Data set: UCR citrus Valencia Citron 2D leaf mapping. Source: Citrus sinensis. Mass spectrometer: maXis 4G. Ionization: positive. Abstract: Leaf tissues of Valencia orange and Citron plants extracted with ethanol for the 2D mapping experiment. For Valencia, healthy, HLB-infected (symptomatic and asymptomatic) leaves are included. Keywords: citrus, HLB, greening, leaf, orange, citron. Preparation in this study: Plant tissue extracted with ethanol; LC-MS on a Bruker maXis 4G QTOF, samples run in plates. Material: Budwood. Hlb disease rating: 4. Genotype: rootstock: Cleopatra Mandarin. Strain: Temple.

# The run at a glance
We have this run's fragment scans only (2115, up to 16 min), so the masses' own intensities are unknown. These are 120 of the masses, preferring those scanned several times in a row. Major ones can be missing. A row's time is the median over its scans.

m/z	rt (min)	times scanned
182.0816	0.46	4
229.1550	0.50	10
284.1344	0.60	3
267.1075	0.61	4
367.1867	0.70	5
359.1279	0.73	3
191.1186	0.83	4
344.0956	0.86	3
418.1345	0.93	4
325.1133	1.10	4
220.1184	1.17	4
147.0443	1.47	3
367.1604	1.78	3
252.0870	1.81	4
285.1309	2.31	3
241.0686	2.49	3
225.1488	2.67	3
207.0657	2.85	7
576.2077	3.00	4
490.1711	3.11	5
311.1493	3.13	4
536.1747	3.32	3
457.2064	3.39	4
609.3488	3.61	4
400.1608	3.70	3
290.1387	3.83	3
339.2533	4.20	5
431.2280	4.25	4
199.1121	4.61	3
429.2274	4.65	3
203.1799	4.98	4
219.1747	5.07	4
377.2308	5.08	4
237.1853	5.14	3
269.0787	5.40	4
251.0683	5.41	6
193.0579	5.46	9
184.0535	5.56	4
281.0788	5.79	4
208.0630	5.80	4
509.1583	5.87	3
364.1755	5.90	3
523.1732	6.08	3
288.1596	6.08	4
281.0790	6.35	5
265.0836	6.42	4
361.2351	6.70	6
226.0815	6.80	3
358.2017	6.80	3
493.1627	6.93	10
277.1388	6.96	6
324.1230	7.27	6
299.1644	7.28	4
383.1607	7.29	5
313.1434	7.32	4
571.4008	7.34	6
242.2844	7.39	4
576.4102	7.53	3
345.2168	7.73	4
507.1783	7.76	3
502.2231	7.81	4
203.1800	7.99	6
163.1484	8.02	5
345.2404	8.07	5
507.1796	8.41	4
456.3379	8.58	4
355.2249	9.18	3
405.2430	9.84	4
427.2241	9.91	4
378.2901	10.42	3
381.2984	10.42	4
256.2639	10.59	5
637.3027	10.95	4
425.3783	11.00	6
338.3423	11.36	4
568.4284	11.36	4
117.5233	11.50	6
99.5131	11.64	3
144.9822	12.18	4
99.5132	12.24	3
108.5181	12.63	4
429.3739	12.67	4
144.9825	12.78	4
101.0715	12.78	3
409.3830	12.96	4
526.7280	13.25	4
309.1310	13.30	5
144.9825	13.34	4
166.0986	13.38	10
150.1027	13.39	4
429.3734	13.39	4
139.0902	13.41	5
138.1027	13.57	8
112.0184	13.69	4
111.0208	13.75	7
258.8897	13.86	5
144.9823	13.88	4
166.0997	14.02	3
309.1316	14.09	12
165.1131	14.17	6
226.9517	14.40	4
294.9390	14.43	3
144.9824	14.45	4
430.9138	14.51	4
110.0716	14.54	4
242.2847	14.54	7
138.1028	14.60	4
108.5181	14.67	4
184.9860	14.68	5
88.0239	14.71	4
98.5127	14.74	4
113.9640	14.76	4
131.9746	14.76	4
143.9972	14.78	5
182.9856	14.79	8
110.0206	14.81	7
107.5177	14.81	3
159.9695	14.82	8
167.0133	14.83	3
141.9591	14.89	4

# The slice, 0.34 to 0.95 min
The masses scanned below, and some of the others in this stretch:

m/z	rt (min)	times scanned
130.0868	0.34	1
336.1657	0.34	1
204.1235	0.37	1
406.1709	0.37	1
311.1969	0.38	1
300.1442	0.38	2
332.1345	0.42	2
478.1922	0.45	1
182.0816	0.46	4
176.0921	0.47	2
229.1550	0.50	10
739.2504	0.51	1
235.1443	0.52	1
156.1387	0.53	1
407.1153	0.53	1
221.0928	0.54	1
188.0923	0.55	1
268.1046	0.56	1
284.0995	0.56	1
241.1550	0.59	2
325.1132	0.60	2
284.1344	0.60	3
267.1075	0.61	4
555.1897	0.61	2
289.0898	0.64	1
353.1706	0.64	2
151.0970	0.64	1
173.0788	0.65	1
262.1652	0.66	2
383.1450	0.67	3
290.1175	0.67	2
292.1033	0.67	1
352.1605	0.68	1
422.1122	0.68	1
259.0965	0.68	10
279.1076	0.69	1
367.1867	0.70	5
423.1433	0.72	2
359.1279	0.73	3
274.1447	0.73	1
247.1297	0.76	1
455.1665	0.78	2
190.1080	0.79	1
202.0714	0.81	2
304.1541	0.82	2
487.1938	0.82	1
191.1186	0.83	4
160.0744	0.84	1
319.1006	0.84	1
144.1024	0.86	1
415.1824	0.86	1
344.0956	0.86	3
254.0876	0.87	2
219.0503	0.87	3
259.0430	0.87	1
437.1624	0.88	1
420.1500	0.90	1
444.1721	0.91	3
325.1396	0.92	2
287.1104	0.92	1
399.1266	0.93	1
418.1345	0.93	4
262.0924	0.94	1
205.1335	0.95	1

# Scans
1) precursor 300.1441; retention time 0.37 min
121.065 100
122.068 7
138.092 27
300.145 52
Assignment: Likely formula C14H21NO6 ([M+H]+, ion C14H22NO6+).
Possible structures for C14H21NO6 [M+H]+ (probability):
NCCc1ccc(OC2OC(CO)C(O)C(O)C2O)cc1 (in silico): 0.15
other: 0.85
Annotated peaks:
121.065: C8H9O+ loss of C6H13NO5
138.092: C8H12NO+ loss of C6H10O5
300.145: C14H22NO6+ (precursor)

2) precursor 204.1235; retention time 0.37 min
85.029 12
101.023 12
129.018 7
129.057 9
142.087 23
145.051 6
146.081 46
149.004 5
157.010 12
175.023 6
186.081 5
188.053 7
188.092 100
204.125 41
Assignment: Composition C9H18NO4+; not identified further.
Annotated peaks:
85.029: C4H5O2+ loss of C5H13NO2
101.023: C4H5O3+ loss of C5H13NO
142.087: C7H12NO2+ loss of C2H6O2
146.081: C6H12NO3+ loss of C3H6O
188.092: C8H14NO4+ loss of CH4
204.125: C9H18NO4+ (precursor)

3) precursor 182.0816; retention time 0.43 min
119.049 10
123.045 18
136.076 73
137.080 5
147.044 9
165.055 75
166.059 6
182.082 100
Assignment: Level 2: Tyrosine | C9H11NO3 | [M+H]+ | NC(Cc1ccc(O)cc1)C(=O)O.
Annotated peaks:
119.049: C8H7O+ loss of CH5NO2
123.045: C7H7O2+ loss of C2H5NO
136.076: C8H10NO+ loss of CH2O2
147.044: C9H7O2+ loss of H2O + NH3
165.055: C9H9O3+ loss of NH3
182.082: C9H12NO3+ (precursor)

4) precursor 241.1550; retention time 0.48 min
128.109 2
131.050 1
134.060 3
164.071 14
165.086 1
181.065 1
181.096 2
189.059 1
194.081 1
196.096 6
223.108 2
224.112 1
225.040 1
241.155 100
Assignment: Composition C12H21N2O3+; not identified further.
Annotated peaks:
131.050: C9H7O+
164.071: C9H10NO2+
241.155: C12H21N2O3+ (precursor)

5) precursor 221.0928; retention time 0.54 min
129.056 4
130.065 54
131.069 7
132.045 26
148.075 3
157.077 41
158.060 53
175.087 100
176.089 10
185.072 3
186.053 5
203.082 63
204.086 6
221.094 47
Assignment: Likely formula C11H12N2O3 ([M+H]+, ion C11H13N2O3+).
Possible structures for C11H12N2O3 [M+H]+ (probability):
Oxindolylalanine, NC(CC1C(=O)Nc2ccccc21)C(=O)O: 0.38
2-amino-3-(3-hydroxyindol-3-yl)propanoic acid, NC(CC1(O)C=Nc2ccccc21)C(=O)O: 0.06
O=CC1CC2(O)c3ccccc3NC2(O)N1: 0.04
other: 0.52
Annotated peaks:
130.065: C9H8N+ loss of C2H5NO3
132.045: C8H6NO+ loss of C3H7NO2
157.077: C10H9N2+ loss of CH2O2 + H2O
158.060: C10H8NO+ loss of CH5NO2
175.087: C10H11N2O+ loss of CH2O2
203.082: C11H11N2O2+ loss of H2O
221.094: C11H13N2O3+ (precursor)

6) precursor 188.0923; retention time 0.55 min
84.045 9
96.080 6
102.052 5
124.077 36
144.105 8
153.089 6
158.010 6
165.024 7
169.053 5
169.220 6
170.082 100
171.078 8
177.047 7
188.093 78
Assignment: Likely formula C8H13NO4 ([M+H]+, ion C8H14NO4+).
Annotated peaks:
84.045: C4H6NO+ loss of C4H8O3
170.082: C8H12NO3+ loss of H2O
188.093: C8H14NO4+ (precursor)

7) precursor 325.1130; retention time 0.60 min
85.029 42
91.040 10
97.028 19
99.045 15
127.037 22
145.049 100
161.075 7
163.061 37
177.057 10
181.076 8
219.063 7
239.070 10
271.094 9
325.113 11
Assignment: Composition C12H21O10+; not identified further.
Annotated peaks:
85.029: C4H5O2+
91.040: C3H7O3+
97.028: C5H5O2+
99.045: C5H7O2+
145.049: C6H9O4+ loss of C6H12O6
163.061: C6H11O5+ loss of C6H10O5
325.113: C12H21O10+ (precursor)

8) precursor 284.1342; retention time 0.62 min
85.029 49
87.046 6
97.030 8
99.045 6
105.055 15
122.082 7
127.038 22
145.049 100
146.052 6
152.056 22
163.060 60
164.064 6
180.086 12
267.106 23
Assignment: Composition C10H22NO8+; not identified further.
Annotated peaks:
85.029: C4H5O2+
99.045: C5H7O2+
105.055: C4H9O3+ loss of C6H13NO5
145.049: C6H9O4+
152.056: C4H10NO5+ loss of C6H12O3
163.060: C6H11O5+ loss of C4H11NO3

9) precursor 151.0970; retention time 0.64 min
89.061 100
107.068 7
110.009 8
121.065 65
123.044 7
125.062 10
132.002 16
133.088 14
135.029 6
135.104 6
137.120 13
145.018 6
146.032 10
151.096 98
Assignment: Likely formula C6H14O4 ([M+H]+, ion C6H15O4+).

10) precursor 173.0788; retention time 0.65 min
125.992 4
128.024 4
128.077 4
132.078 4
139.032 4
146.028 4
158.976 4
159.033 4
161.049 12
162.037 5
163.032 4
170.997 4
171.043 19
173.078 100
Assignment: Elutes with scan 9, and the two masses fit one molecule, C6H14O4, as [M+H]+ there and [M+Na]+ here. So this ion is probably C6H14NaO4+.

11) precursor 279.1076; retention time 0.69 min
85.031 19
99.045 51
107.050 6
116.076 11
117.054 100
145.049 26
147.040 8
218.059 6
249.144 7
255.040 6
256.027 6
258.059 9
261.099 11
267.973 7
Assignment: Composition C11H19O8+; not identified further.
Possible structures for C11H18O8 [M+H]+ (probability):
Tuliposide A, C=C(CCO)C(=O)OC1OC(CO)C(O)C(O)C1O: 0.10
C=C(C(=O)OCC1OC(O)C(O)C(O)C1O)C(C)O: 0.05
other: 0.85
Annotated peaks:
99.045: C5H7O2+ loss of C6H12O6
107.050: C7H7O+
117.054: C5H9O3+ loss of C6H10O5
261.099: C11H17O7+ loss of H2O

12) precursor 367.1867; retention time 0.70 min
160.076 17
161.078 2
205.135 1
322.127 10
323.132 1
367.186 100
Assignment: Tentative composition C18H27N2O6+. This scan alone may not settle the call.
Possible structures for C18H26N2O6 [M+H]+ (probability):
CN(C)CCc1c[nH]c2ccc(OC3OC(CO)C(O)C(O)C3O)cc12: 0.10
other: 0.90
Annotated peaks:
160.076: C10H10NO+
205.135: C12H17N2O+ loss of C6H10O5
367.186: C18H27N2O6+ (precursor)

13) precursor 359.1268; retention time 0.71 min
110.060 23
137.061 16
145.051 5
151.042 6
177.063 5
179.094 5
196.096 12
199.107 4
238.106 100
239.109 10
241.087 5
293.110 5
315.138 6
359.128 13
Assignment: Low-mass fragments fit 137.061 C8H9O2+, 110.060 C6H8NO+. Formula: undetermined. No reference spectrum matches.

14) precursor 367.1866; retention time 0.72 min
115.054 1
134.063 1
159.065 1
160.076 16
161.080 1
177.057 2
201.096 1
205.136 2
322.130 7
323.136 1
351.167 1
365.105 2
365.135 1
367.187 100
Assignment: Tentative composition C18H27N2O6+. This scan alone may not settle the call.
Possible structures for C18H26N2O6 [M+H]+ (probability):
CN(C)CCc1c[nH]c2ccc(OC3OC(CO)C(O)C(O)C3O)cc12: 0.10
other: 0.90
Annotated peaks:
115.054: C9H7+
160.076: C10H10NO+
322.130: C16H20NO6+ loss of C2H7N
367.187: C18H27N2O6+ (precursor)

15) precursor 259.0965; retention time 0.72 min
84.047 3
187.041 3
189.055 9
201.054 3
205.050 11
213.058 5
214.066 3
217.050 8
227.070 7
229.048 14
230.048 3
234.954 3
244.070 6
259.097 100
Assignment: Composition C15H15O4+; not identified further.

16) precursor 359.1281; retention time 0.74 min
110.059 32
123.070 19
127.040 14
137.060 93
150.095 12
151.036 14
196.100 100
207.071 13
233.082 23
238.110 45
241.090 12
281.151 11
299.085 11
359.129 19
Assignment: Low-mass fragments fit 127.040 C6H7O3+. Formula: undetermined. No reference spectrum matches.

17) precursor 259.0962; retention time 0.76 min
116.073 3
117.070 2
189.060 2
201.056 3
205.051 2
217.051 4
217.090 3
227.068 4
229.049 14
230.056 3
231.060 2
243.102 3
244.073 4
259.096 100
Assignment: Tentative composition C15H15O4+.

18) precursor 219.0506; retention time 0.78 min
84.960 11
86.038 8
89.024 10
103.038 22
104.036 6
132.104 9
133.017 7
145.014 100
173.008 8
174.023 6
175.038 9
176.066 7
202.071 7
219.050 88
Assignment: Tentative composition C8H11O7+. This spectrum alone may not be enough to confirm it.
Annotated peaks:
89.024: C3H5O3+ loss of C5H6O4
145.014: C5H5O5+ loss of C3H6O2
173.008: C6H5O6+ loss of C2H6O
219.050: C8H11O7+ (precursor)

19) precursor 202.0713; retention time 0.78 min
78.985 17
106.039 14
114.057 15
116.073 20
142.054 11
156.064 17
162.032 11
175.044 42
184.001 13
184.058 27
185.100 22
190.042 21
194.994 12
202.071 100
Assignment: Composition C8H12NO5+; not identified further. This scan alone may not settle the call. Some main peaks are unassigned, so the spectrum may be mixed.

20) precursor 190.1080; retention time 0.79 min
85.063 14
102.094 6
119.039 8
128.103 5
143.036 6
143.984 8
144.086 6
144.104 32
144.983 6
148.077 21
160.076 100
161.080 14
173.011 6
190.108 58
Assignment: Tentative composition C8H16NO4+. This spectrum alone may not be enough to confirm it. Some main peaks are unassigned, so the spectrum may be mixed.

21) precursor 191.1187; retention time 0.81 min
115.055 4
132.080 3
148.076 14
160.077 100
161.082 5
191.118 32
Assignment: Likely formula C11H14N2O ([M+H]+, ion C11H15N2O+). This scan alone may not settle the call.
Possible structures for C11H14N2O [M+H]+ (probability):
N-Methylserotonin, CNCCc1c[nH]c2ccc(O)cc12: 0.22
Norpsilocin, CNCCc1c[nH]c2cccc(O)c12: 0.06
alline, CN1CCC2(O)c3ccccc3NC12: 0.04
other: 0.68
Annotated peaks:
115.055: C9H7+ loss of C2H8N2O
148.076: C9H10NO+ loss of C2H5N
160.077: C10H10NO+ loss of CH5N
191.118: C11H15N2O+ (precursor)

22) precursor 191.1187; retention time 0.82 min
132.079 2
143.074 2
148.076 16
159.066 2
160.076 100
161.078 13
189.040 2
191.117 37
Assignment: Likely formula C11H14N2O ([M+H]+, ion C11H15N2O+). This scan alone may not settle the call.
Possible structures for C11H14N2O [M+H]+ (probability):
N-Methylserotonin, CNCCc1c[nH]c2ccc(O)cc12: 0.22
Norpsilocin, CNCCc1c[nH]c2cccc(O)c12: 0.06
alline, CN1CCC2(O)c3ccccc3NC12: 0.04
other: 0.68
Annotated peaks:
148.076: C9H10NO+ loss of C2H5N
160.076: C10H10NO+ loss of CH5N
191.117: C11H15N2O+ (precursor)

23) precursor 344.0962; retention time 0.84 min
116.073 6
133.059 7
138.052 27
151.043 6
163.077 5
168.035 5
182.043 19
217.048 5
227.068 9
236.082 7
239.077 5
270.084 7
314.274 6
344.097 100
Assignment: Precursor loses C6H10O5 to 182.043. Formula: undetermined. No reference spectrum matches.

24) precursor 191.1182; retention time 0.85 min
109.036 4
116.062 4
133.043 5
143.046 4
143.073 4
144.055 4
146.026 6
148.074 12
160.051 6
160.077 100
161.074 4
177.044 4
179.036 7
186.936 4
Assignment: Composition C11H15N2O+; not identified further. This scan alone may not settle the call.

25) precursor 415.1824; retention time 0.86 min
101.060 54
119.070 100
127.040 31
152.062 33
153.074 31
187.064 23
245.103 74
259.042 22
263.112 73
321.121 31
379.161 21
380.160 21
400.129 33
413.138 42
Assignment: Precursor loses 2 H2O to 379.161. Low-mass fragments fit 127.040 C6H7O3+, 119.070 C5H11O3+, 101.060 C5H9O2+. Formula: undetermined. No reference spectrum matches.

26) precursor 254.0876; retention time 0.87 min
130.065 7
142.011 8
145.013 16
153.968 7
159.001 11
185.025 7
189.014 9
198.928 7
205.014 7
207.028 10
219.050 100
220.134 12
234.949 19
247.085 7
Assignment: Precursor loses H2O + NH3 to 219.050. Formula: undetermined. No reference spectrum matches.

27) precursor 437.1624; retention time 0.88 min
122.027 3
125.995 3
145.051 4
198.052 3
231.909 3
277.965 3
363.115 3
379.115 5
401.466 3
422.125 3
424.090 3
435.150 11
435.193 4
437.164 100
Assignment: Low-mass fragments fit 145.051 C7H5N4+. Formula: undetermined. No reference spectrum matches.

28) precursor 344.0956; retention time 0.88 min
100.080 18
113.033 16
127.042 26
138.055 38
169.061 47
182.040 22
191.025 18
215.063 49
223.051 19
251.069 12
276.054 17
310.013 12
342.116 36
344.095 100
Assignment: Low-mass fragments fit 169.061 C7H9N2O3+, 138.055 C7H8NO2+. Formula: undetermined. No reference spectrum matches.

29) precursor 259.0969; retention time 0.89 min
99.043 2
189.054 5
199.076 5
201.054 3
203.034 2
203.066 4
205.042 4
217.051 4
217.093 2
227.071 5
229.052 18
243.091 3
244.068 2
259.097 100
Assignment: Composition C15H15O4+; not identified further.

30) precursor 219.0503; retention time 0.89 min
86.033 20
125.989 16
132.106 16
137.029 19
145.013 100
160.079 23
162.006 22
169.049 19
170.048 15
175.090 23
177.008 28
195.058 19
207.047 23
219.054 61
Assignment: Formula: undetermined. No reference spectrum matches.

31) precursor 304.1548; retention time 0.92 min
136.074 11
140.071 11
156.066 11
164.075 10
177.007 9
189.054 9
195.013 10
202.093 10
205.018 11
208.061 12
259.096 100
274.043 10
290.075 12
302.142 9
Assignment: Tentative composition C17H22NO4+.

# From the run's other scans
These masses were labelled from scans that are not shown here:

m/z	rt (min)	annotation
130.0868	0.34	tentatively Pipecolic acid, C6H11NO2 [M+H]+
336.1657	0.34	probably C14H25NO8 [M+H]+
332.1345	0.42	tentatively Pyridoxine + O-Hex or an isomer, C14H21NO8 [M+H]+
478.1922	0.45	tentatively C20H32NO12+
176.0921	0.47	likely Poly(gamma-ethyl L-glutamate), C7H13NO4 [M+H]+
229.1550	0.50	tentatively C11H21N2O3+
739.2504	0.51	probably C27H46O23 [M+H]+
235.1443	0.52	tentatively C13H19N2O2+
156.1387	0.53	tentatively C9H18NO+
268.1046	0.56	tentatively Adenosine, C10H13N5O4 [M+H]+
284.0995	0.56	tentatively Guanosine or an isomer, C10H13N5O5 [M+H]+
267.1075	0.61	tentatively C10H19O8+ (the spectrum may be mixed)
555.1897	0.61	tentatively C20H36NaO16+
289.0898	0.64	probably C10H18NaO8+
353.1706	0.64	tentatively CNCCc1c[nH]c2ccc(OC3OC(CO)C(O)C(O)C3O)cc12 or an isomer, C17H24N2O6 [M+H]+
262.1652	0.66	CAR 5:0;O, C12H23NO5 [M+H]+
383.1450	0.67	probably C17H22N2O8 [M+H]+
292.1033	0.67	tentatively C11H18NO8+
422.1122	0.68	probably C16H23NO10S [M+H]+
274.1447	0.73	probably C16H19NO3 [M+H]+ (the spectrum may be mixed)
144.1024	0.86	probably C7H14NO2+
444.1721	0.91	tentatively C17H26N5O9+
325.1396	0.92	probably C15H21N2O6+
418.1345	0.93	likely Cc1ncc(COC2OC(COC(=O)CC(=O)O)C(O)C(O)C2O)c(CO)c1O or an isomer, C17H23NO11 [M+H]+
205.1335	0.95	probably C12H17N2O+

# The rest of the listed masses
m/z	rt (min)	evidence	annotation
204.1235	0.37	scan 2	C9H18NO4+
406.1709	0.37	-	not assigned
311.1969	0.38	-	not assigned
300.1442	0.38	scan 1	probably C14H21NO6 [M+H]+
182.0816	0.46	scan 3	putatively Tyrosine, C9H11NO3 [M+H]+
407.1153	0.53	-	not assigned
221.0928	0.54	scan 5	probably C11H12N2O3 [M+H]+
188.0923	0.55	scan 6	probably C8H13NO4 [M+H]+
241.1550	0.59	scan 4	C12H21N2O3+
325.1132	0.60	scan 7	C12H21O10+
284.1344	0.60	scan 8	C10H22NO8+
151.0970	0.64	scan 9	probably C6H14O4 [M+H]+
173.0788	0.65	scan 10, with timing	probably [M+Na]+ of the molecule that gives 151.0970 (C6H14O4)
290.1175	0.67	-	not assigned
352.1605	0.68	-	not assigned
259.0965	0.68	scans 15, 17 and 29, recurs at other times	probably C15H15O4+ (perhaps background, or a peak's tail)
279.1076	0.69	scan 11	C11H19O8+
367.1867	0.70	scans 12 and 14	tentatively C18H27N2O6+
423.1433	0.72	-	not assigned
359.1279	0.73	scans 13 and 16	not assigned
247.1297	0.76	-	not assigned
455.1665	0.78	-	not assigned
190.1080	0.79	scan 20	tentatively C8H16NO4+ (the spectrum may be mixed)
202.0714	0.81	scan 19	probably C8H12NO5+ (the spectrum may be mixed)
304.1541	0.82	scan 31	tentatively C17H22NO4+
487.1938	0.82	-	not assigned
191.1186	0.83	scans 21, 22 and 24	probably C11H14N2O [M+H]+
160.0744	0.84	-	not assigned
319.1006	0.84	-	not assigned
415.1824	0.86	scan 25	not assigned
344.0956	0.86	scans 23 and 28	not assigned
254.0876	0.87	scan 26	not assigned
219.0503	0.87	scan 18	tentatively C8H11O7+
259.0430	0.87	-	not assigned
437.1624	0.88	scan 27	not assigned
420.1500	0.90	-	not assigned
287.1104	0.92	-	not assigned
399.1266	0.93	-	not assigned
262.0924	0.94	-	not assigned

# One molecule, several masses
- At 0.64 min, 2 masses probably come from one molecule, C6H14O4: 151.0970 [M+H]+ and 173.0788 [M+Na]+.